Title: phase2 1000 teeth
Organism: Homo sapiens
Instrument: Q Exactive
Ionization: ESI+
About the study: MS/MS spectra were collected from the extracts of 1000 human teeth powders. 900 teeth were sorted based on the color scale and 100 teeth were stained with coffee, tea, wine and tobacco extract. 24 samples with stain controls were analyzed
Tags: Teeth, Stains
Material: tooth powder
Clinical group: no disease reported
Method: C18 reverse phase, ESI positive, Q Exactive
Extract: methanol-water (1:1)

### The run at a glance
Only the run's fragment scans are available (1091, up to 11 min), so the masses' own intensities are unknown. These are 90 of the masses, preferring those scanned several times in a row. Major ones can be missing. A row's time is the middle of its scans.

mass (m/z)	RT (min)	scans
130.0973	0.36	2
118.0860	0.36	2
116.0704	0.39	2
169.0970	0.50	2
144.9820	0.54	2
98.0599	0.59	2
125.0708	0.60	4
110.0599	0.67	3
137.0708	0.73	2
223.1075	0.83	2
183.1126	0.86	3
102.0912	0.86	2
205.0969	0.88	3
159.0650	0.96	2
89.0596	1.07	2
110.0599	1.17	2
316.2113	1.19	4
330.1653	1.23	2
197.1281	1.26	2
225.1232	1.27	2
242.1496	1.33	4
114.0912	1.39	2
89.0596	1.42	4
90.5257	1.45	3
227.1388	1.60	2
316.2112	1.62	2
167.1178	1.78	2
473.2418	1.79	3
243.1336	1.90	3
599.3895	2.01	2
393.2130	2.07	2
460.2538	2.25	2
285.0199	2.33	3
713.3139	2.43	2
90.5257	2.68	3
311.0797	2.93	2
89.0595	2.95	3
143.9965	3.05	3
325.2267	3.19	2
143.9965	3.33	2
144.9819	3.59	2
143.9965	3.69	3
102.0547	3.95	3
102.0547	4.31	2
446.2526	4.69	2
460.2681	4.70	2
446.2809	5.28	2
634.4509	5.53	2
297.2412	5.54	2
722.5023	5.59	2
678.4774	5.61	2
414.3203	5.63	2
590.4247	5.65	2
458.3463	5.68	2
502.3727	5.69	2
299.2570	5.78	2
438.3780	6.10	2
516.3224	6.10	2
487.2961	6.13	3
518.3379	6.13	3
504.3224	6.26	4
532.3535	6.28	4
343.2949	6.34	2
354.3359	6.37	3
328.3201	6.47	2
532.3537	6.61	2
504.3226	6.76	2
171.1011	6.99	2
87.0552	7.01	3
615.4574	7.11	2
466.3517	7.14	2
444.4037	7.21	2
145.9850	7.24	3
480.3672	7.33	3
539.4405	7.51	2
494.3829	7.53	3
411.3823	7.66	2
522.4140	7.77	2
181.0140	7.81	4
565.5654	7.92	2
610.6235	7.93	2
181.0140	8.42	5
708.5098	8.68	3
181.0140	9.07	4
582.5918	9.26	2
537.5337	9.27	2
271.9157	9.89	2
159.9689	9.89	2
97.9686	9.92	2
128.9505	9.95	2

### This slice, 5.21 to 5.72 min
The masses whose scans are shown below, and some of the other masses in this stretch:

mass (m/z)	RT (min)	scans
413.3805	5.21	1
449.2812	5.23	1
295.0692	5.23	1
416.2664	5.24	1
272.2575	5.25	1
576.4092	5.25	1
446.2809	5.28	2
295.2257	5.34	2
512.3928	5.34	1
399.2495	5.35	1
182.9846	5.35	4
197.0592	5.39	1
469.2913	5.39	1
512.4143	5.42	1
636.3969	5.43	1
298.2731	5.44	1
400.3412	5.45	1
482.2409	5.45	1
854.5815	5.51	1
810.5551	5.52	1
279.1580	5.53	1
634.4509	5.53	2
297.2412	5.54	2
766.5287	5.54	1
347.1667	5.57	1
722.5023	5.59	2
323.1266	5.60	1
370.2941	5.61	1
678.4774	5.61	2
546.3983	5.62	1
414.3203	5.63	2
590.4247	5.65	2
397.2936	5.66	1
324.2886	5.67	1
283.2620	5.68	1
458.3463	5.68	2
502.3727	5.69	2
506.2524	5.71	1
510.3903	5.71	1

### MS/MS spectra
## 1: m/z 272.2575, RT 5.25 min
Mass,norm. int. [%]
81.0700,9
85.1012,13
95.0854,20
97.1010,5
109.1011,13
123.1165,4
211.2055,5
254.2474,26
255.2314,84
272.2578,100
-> [M+H]+ of C16H33NO2. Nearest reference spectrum Myristoyl Ethanolamide, CCCCCCCCCCCCCC(=O)NCCO; the fit is partial, so an isomer is as likely. Chain, branch and double-bond positions are not determined.
Peaks: 272.2578: C16H34NO2+ (precursor); 255.2314: C16H31O2+ loss of NH3; 254.2474: C16H32NO+ loss of H2O; 211.2055: C14H27O+ loss of C2H7NO; 123.1165: C9H15+; 109.1011: C8H13+; 97.1010: C7H13+; 95.0854: C7H11+; 85.1012: C6H13+; 81.0700: C6H9+

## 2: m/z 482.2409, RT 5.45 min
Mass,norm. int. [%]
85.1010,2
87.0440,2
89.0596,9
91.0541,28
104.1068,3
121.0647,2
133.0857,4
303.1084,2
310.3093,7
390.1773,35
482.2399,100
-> Fragments with one fitting formula: 133.0857 C6H13O3+, 121.0647 C8H9O+, 104.1068 C5H14NO+, 91.0541 C7H7+, 89.0596 C4H9O2+, 87.0440 C4H7O2+, 85.1010 C6H13+. Often a marker: 91.0541 (benzyl or tropylium), 89.0596 (polyethylene glycol unit); isomers are possible. Tentative formulas, best first: C21H40NO9S+, score 0.26. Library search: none.

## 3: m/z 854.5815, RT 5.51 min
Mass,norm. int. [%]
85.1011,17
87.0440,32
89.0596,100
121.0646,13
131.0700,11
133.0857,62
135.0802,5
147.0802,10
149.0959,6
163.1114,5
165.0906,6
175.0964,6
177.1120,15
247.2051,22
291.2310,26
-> [M+NH4]+ of C43H80O15; a weak lead is CCCCCCCCCc1ccc(OCCOCCOCCOCCOCCOCCOCCOCCOCCOCCOCCOCCOCCOCCO)cc1 or something close to it.
Peaks: 291.2310: C19H31O2+; 247.2051: C17H27O+; 177.1120: C8H17O4+; 175.0964: C8H15O4+; 165.0906: C10H13O2+; 163.1114: C11H15O+; 149.0959: C10H13O+; 147.0802: C10H11O+; 135.0802: C9H11O+; 133.0857: C6H13O3+; 131.0700: C6H11O3+; 121.0646: C8H9O+; 89.0596: C4H9O2+; 87.0440: C4H7O2+; 85.1011: C6H13+
Chance of each structure for C43H80O15 [M+NH4]+: CCCCCCCCCc1ccc(OCCOCCOCCOCCOCCOCCOCCOCCOCCOCCOCCOCCOCCOCCO)cc1 (33%); CCC(C)CCC(CC)c1ccc(OCCOCCOCCOCCOCCOCCOCCOCCOCCOCCOCCOCCOCCOCCO)cc1 (6%); CCCCCCC(C)(C)c1ccc(OCCOCCOCCOCCOCCOCCOCCOCCOCCOCCOCCOCCOCCOCCO)cc1 (4%); something else (57%)

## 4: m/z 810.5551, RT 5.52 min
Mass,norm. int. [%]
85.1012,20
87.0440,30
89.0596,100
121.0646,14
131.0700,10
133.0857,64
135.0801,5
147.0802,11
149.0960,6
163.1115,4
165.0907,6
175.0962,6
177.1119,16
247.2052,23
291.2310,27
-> [M+NH4]+ of C41H76O14; a weak lead is CCCCCCCCCc1ccc(OCCOCCOCCOCCOCCOCCOCCOCCOCCOCCOCCOCCOCCO)cc1 or something close to it. Class: Phenol ethers.
Peaks: 291.2310: C19H31O2+; 247.2052: C17H27O+; 177.1119: C8H17O4+; 175.0962: C8H15O4+; 165.0907: C10H13O2+; 163.1115: C11H15O+; 149.0960: C10H13O+; 147.0802: C10H11O+; 135.0801: C9H11O+; 133.0857: C6H13O3+; 131.0700: C6H11O3+; 121.0646: C8H9O+; 89.0596: C4H9O2+; 87.0440: C4H7O2+; 85.1012: C6H13+
Chance of each structure for C41H76O14 [M+NH4]+: CCCCCCCCCc1ccc(OCCOCCOCCOCCOCCOCCOCCOCCOCCOCCOCCOCCOCCO)cc1 (23%); CCCCCCC(C)(C)c1ccc(OCCOCCOCCOCCOCCOCCOCCOCCOCCOCCOCCOCCOCCO)cc1 (5%); CCC(C)CCC(CC)c1ccc(OCCOCCOCCOCCOCCOCCOCCOCCOCCOCCOCCOCCOCCO)cc1 (5%); CCCCCC(C)(CC)c1ccc(OCCOCCOCCOCCOCCOCCOCCOCCOCCOCCOCCOCCOCCO)cc1 (3%); something else (64%)

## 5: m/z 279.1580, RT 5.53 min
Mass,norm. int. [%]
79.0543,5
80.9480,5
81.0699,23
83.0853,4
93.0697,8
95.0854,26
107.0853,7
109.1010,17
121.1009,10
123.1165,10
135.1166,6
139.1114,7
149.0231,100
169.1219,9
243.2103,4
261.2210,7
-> [M+H]+ of C16H22O4; a weak lead is Dibutyl phthalate, CCCCOC(=O)c1ccccc1C(=O)OCCCC or something close to it. Class: Benzene and substituted derivatives.
Peaks: 169.1219: C10H17O2+; 149.0231: C8H5O3+; 139.1114: C9H15O+; 135.1166: C10H15+; 123.1165: C9H15+; 121.1009: C9H13+; 109.1010: C8H13+; 107.0853: C8H11+; 95.0854: C7H11+; 93.0697: C7H9+; 83.0853: C6H11+; 81.0699: C6H9+; 79.0543: C6H7+

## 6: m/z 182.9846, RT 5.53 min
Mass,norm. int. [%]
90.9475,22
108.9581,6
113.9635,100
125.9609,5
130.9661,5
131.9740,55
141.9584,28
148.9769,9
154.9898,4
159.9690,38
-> Reads as iron adduct ion (FeC5H7N2O2+).

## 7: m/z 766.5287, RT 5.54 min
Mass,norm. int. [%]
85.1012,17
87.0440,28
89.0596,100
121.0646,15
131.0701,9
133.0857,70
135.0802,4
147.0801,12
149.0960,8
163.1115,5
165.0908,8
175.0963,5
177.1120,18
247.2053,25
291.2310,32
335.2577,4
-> [M+NH4]+ of C39H72O13; a weak lead is CCCCCCCCCc1ccc(OCCOCCOCCOCCOCCOCCOCCOCCOCCOCCOCCOCCO)cc1 or something close to it.
Peaks: 335.2577: C21H35O3+; 291.2310: C19H31O2+; 247.2053: C17H27O+; 177.1120: C8H17O4+; 175.0963: C8H15O4+; 165.0908: C10H13O2+; 163.1115: C11H15O+; 149.0960: C10H13O+; 147.0801: C10H11O+; 135.0802: C9H11O+; 133.0857: C6H13O3+; 131.0701: C6H11O3+; 121.0646: C8H9O+; 89.0596: C4H9O2+; 87.0440: C4H7O2+; 85.1012: C6H13+
Chance of each structure for C39H72O13 [M+NH4]+: CCCCCCCCCc1ccc(OCCOCCOCCOCCOCCOCCOCCOCCOCCOCCOCCOCCO)cc1 (33%); CCCCCCC(C)(C)c1ccc(OCCOCCOCCOCCOCCOCCOCCOCCOCCOCCOCCOCCO)cc1 (4%); something else (63%)

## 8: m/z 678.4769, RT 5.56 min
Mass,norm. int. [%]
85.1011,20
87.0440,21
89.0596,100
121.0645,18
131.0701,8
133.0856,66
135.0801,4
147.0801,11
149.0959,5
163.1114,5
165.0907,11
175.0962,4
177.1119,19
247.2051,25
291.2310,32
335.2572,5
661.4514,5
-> [M+NH4]+ of C35H64O11; a weak lead is CCCCCCCCCc1ccc(OCCOCCOCCOCCOCCOCCOCCOCCOCCOCCO)cc1 or something close to it. Class: Phenol ethers.
Peaks: 661.4514: C35H65O11+ loss of NH3; 335.2572: C21H35O3+; 291.2310: C19H31O2+; 247.2051: C17H27O+; 177.1119: C8H17O4+; 175.0962: C8H15O4+; 165.0907: C10H13O2+; 163.1114: C11H15O+; 149.0959: C10H13O+; 147.0801: C10H11O+; 135.0801: C9H11O+; 133.0856: C6H13O3+; 131.0701: C6H11O3+; 121.0645: C8H9O+; 89.0596: C4H9O2+; 87.0440: C4H7O2+; 85.1011: C6H13+
Chance of each structure for C35H64O11 [M+NH4]+: CCCCCCCCCc1ccc(OCCOCCOCCOCCOCCOCCOCCOCCOCCOCCO)cc1 (18%); CCCCCCC(C)(C)c1ccc(OCCOCCOCCOCCOCCOCCOCCOCCOCCOCCO)cc1 (14%); CC(C)CC(C)CC(C)c1ccc(OCCOCCOCCOCCOCCOCCOCCOCCOCCOCCO)cc1 (6%); something else (62%)

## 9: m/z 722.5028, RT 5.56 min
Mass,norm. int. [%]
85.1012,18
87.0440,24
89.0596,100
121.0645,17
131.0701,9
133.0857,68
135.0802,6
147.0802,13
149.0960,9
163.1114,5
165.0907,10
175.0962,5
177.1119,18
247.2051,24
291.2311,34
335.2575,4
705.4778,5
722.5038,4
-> [M+NH4]+ of C37H68O12; a weak lead is CCCCCCCCCc1ccc(OCCOCCOCCOCCOCCOCCOCCOCCOCCOCCOCCO)cc1 or something close to it. Class: Phenol ethers.
Peaks: 722.5038: C37H72NO12+ (precursor); 705.4778: C37H69O12+ loss of NH3; 335.2575: C21H35O3+; 291.2311: C19H31O2+; 247.2051: C17H27O+; 177.1119: C8H17O4+; 175.0962: C8H15O4+; 165.0907: C10H13O2+; 163.1114: C11H15O+; 149.0960: C10H13O+; 147.0802: C10H11O+; 135.0802: C9H11O+; 133.0857: C6H13O3+; 131.0701: C6H11O3+; 121.0645: C8H9O+; 89.0596: C4H9O2+; 87.0440: C4H7O2+; 85.1012: C6H13+
Chance of each structure for C37H68O12 [M+NH4]+: CCCCCCCCCc1ccc(OCCOCCOCCOCCOCCOCCOCCOCCOCCOCCOCCO)cc1 (37%); CCCCCCC(C)(C)c1ccc(OCCOCCOCCOCCOCCOCCOCCOCCOCCOCCOCCO)cc1 (11%); CCC(C)CCC(CC)c1ccc(OCCOCCOCCOCCOCCOCCOCCOCCOCCOCCOCCO)cc1 (6%); something else (46%)

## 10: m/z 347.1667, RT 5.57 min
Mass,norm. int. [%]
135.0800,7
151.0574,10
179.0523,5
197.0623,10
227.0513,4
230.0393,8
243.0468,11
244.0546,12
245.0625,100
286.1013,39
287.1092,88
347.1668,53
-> Fragments with one fitting formula: 135.0800 C9H11O+. Tentative formulas, best first: C20H27O3S+, score 0.35. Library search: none.

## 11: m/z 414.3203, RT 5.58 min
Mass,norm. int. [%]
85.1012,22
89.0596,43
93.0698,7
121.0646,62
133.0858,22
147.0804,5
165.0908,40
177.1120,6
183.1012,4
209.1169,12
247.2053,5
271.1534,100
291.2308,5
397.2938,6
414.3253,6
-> Likely formula C23H40O5 ([M+NH4]+, ion C23H44NO5+).
Peaks: 414.3253: C23H44NO5+ (precursor); 397.2938: C23H41O5+ loss of NH3; 271.1534: C14H23O5+; 209.1169: C12H17O3+; 183.1012: C10H15O3+; 165.0908: C10H13O2+; 147.0804: C10H11O+; 121.0646: C8H9O+; 93.0698: C7H9+; 85.1012: C6H13+

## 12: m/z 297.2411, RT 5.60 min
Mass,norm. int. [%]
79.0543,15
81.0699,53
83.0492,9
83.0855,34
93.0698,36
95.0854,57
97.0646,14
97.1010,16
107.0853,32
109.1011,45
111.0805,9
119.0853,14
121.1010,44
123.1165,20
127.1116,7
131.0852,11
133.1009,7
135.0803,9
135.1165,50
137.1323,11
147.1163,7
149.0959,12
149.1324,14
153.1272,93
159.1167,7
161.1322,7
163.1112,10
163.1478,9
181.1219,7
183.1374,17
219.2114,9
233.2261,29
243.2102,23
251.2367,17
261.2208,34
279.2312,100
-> Probably FA 18:2;O, C18H32O3, as [M+H]+.
Peaks: 279.2312: C18H31O2+ loss of H2O; 261.2208: C18H29O+ loss of 2 H2O; 251.2367: C17H31O+ loss of CH2O2; 243.2102: C18H27+ loss of 3 H2O; 233.2261: C17H29+ loss of CH2O2 + H2O; 219.2114: C16H27+ loss of C2H6O3; 183.1374: C11H19O2+; 181.1219: C11H17O2+; 163.1478: C12H19+; 163.1112: C11H15O+; 161.1322: C12H17+; 159.1167: C12H15+; 153.1272: C10H17O+; 149.1324: C11H17+; 149.0959: C10H13O+; 147.1163: C11H15+; 137.1323: C10H17+; 135.1165: C10H15+; 135.0803: C9H11O+; 133.1009: C10H13+; 131.0852: C10H11+; 127.1116: C8H15O+; 123.1165: C9H15+; 121.1010: C9H13+; 119.0853: C9H11+; 111.0805: C7H11O+; 109.1011: C8H13+; 107.0853: C8H11+; 97.1010: C7H13+; 97.0646: C6H9O+; 95.0854: C7H11+; 93.0698: C7H9+; 83.0855: C6H11+; 83.0492: C5H7O+; 81.0699: C6H9+; 79.0543: C6H7+

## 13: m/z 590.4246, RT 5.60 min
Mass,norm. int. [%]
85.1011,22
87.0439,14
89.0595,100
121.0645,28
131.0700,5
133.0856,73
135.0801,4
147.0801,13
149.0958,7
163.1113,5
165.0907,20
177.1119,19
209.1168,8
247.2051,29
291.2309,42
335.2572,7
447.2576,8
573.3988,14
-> [M+NH4]+ of C31H56O9; a weak lead is CCCCCCCCCc1ccc(OCCOCCOCCOCCOCCOCCOCCOCCO)cc1 or something close to it. Class: Phenol ethers.
Peaks: 573.3988: C31H57O9+ loss of NH3; 447.2576: C22H39O9+; 291.2309: C19H31O2+; 247.2051: C17H27O+; 209.1168: C12H17O3+; 165.0907: C10H13O2+; 163.1113: C11H15O+; 149.0958: C10H13O+; 147.0801: C10H11O+; 135.0801: C9H11O+; 131.0700: C6H11O3+; 121.0645: C8H9O+; 87.0439: C4H7O2+; 85.1011: C6H13+
Chance of each structure for C31H56O9 [M+NH4]+: CCCCCCCCCc1ccc(OCCOCCOCCOCCOCCOCCOCCOCCO)cc1 (30%); CCCCCCC(C)(C)c1ccc(OCCOCCOCCOCCOCCOCCOCCOCCO)cc1 (20%); something else (50%)

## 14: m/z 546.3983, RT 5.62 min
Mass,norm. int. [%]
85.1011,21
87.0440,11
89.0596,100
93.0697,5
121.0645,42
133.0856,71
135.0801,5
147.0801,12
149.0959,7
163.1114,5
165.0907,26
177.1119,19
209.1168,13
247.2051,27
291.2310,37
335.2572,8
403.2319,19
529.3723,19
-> [M+NH4]+ of C29H52O8; a weak lead is CCCCCCCCCc1ccc(OCCOCCOCCOCCOCCOCCOCCO)cc1 or something close to it. Class: Benzene and substituted derivatives.
Peaks: 529.3723: C29H53O8+ loss of NH3; 403.2319: C20H35O8+; 291.2310: C19H31O2+; 247.2051: C17H27O+; 209.1168: C12H17O3+; 165.0907: C10H13O2+; 163.1114: C11H15O+; 149.0959: C10H13O+; 147.0801: C10H11O+; 135.0801: C9H11O+; 121.0645: C8H9O+; 93.0697: C7H9+; 87.0440: C4H7O2+; 85.1011: C6H13+
Chance of each structure for C29H52O8 [M+NH4]+: CCCCCCCCCc1ccc(OCCOCCOCCOCCOCCOCCOCCO)cc1 (22%); CCCCCCC(C)(C)c1ccc(OCCOCCOCCOCCOCCOCCOCCO)cc1 (18%); something else (60%)

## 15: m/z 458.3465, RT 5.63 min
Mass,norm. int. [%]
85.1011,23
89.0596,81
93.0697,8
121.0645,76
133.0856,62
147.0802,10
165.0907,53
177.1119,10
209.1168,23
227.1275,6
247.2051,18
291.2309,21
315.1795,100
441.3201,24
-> Likely formula C25H44O6 ([M+NH4]+, ion C25H48NO6+). Class: Benzene and substituted derivatives.
Peaks: 441.3201: C25H45O6+ loss of NH3; 315.1795: C16H27O6+; 247.2051: C17H27O+; 227.1275: C12H19O4+; 209.1168: C12H17O3+; 165.0907: C10H13O2+; 147.0802: C10H11O+; 121.0645: C8H9O+; 93.0697: C7H9+; 85.1011: C6H13+
Chance of each structure for C25H44O6 [M+NH4]+: CCCCCCC(C)(C)c1ccc(OCCOCCOCCOCCOCCO)cc1 (28%); CCCCCCCCCc1ccc(OCCOCCOCCOCCOCCO)cc1 (14%); something else (58%)

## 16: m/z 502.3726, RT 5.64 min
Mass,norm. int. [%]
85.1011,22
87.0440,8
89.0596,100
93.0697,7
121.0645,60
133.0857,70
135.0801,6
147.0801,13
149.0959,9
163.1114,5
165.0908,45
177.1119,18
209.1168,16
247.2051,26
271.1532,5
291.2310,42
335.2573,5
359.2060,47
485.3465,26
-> Likely formula C27H48O7 ([M+NH4]+, ion C27H52NO7+). Class: Benzene and substituted derivatives.
Peaks: 485.3465: C27H49O7+ loss of NH3; 359.2060: C18H31O7+; 271.1532: C14H23O5+; 247.2051: C17H27O+; 209.1168: C12H17O3+; 165.0908: C10H13O2+; 163.1114: C11H15O+; 149.0959: C10H13O+; 147.0801: C10H11O+; 135.0801: C9H11O+; 121.0645: C8H9O+; 93.0697: C7H9+; 87.0440: C4H7O2+; 85.1011: C6H13+
Chance of each structure for C27H48O7 [M+NH4]+: CCCCCCC(C)(C)c1ccc(OCCOCCOCCOCCOCCOCCO)cc1 (21%); CCCCCCCCCc1ccc(OCCOCCOCCOCCOCCOCCO)cc1 (14%); something else (65%)

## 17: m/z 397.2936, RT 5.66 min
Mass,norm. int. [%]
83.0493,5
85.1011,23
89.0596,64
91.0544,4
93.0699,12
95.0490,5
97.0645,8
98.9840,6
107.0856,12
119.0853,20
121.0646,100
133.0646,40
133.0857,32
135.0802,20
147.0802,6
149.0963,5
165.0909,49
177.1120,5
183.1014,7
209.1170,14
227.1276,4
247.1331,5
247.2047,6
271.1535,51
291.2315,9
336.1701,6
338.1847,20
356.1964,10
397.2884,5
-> Elutes with scan 11, and together they fit one molecule, C23H40O5, as [M+NH4]+ there and [M+H]+ here. The ion is then C23H41O5+.
Peaks: 291.2315: C19H31O2+; 271.1535: C14H23O5+; 247.2047: C17H27O+; 227.1276: C12H19O4+; 209.1170: C12H17O3+; 183.1014: C10H15O3+; 165.0909: C10H13O2+; 149.0963: C10H13O+; 147.0802: C10H11O+; 135.0802: C9H11O+; 133.0646: C9H9O+; 121.0646: C8H9O+; 119.0853: C9H11+; 107.0856: C8H11+; 97.0645: C6H9O+; 95.0490: C6H7O+; 93.0699: C7H9+; 91.0544: C7H7+; 85.1011: C6H13+; 83.0493: C5H7O+
Chance of each structure for C23H40O5 [M+H]+: CCCCCCC(C)(C)c1ccc(OCCOCCOCCOCCO)cc1 (25%); nonoxynol 4, CCCCCCCCCc1ccc(OCCOCCOCCOCCO)cc1 (19%); something else (56%)

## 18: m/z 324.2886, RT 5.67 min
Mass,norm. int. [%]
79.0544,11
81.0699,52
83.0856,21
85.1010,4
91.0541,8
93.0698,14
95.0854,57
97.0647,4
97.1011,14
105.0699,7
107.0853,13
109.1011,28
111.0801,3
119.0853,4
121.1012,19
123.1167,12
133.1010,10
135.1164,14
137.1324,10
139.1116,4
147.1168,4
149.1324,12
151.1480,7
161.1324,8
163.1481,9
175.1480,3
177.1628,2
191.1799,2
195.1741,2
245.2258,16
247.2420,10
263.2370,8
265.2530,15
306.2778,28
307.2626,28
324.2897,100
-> Likely formula C20H37NO2 ([M+H]+, ion C20H38NO2+).
Peaks: 324.2897: C20H38NO2+ (precursor); 307.2626: C20H35O2+ loss of NH3; 306.2778: C20H36NO+ loss of H2O; 265.2530: C18H33O+ loss of C2H5NO; 263.2370: C18H31O+ loss of C2H7NO; 247.2420: C18H31+ loss of C2H7NO2; 245.2258: C18H29+; 195.1741: C13H23O+; 191.1799: C14H23+; 177.1628: C13H21+; 175.1480: C13H19+; 163.1481: C12H19+; 161.1324: C12H17+; 151.1480: C11H19+; 149.1324: C11H17+; 147.1168: C11H15+; 139.1116: C9H15O+; 137.1324: C10H17+; 135.1164: C10H15+; 133.1010: C10H13+; 123.1167: C9H15+; 121.1012: C9H13+; 119.0853: C9H11+; 111.0801: C7H11O+; 109.1011: C8H13+; 107.0853: C8H11+; 105.0699: C8H9+; 97.1011: C7H13+; 97.0647: C6H9O+; 95.0854: C7H11+; 93.0698: C7H9+; 91.0541: C7H7+; 85.1010: C6H13+; 83.0856: C6H11+; 81.0699: C6H9+; 79.0544: C6H7+

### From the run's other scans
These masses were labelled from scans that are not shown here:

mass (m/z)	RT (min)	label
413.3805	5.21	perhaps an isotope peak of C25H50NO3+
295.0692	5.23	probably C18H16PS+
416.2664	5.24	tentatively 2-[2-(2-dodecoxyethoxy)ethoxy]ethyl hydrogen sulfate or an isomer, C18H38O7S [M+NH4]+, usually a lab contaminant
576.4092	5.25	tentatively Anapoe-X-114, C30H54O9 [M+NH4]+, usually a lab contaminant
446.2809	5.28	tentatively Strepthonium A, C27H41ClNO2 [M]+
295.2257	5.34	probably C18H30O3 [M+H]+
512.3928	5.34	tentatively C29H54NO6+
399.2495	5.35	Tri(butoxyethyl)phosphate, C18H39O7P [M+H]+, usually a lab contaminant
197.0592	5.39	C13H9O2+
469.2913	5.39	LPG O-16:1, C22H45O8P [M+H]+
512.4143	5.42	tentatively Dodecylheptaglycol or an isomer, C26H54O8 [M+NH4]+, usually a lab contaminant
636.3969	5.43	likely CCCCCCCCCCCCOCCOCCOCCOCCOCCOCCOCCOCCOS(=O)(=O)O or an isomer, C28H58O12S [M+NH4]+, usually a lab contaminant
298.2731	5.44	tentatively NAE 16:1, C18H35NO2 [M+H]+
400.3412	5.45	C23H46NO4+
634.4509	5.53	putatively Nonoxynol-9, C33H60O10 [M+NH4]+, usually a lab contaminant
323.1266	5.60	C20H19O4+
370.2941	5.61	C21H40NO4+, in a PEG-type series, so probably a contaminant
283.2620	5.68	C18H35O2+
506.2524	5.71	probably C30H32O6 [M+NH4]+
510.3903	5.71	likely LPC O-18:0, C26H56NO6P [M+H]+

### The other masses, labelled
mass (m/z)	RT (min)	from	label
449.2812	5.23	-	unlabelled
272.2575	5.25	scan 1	tentatively Myristoyl Ethanolamide or an isomer, C16H33NO2 [M+H]+
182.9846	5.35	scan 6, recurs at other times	probably an iron adduct ion (perhaps background, or a peak's tail)
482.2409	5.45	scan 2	unlabelled
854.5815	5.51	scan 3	tentatively CCCCCCCCCc1ccc(OCCOCCOCCOCCOCCOCCOCCOCCOCCOCCOCCOCCOCCOCCO)cc1 or an isomer, C43H80O15 [M+NH4]+, usually a lab contaminant
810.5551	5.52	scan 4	tentatively CCCCCCCCCc1ccc(OCCOCCOCCOCCOCCOCCOCCOCCOCCOCCOCCOCCOCCO)cc1 or an isomer, C41H76O14 [M+NH4]+, usually a lab contaminant
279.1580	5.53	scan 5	tentatively Dibutyl phthalate or an isomer, C16H22O4 [M+H]+, usually a lab contaminant
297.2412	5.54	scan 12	likely FA 18:2;O, C18H32O3 [M+H]+
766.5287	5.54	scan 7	tentatively CCCCCCCCCc1ccc(OCCOCCOCCOCCOCCOCCOCCOCCOCCOCCOCCOCCO)cc1 or an isomer, C39H72O13 [M+NH4]+, usually a lab contaminant
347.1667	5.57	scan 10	unlabelled
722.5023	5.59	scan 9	tentatively CCCCCCCCCc1ccc(OCCOCCOCCOCCOCCOCCOCCOCCOCCOCCOCCO)cc1 or an isomer, C37H68O12 [M+NH4]+, usually a lab contaminant
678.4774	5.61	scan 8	tentatively CCCCCCCCCc1ccc(OCCOCCOCCOCCOCCOCCOCCOCCOCCOCCO)cc1 or an isomer, C35H64O11 [M+NH4]+, usually a lab contaminant
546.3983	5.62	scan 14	tentatively CCCCCCCCCc1ccc(OCCOCCOCCOCCOCCOCCOCCO)cc1 or an isomer, C29H52O8 [M+NH4]+, usually a lab contaminant
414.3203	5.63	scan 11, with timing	probably [M+NH4]+ of the molecule that gives 397.2936 (C23H40O5)
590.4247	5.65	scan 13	tentatively CCCCCCCCCc1ccc(OCCOCCOCCOCCOCCOCCOCCOCCO)cc1 or an isomer, C31H56O9 [M+NH4]+, usually a lab contaminant
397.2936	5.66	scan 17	probably C23H40O5 [M+H]+
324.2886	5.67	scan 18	probably C20H37NO2 [M+H]+
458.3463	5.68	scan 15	probably C25H44O6 [M+NH4]+, in a PEG-type series, so probably a contaminant
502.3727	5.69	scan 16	probably C27H48O7 [M+NH4]+, in a PEG-type series, so probably a contaminant

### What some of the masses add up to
- At 5.66 min, 2 masses probably come from one molecule, C23H40O5: 397.2936 [M+H]+ and 414.3203 [M+NH4]+.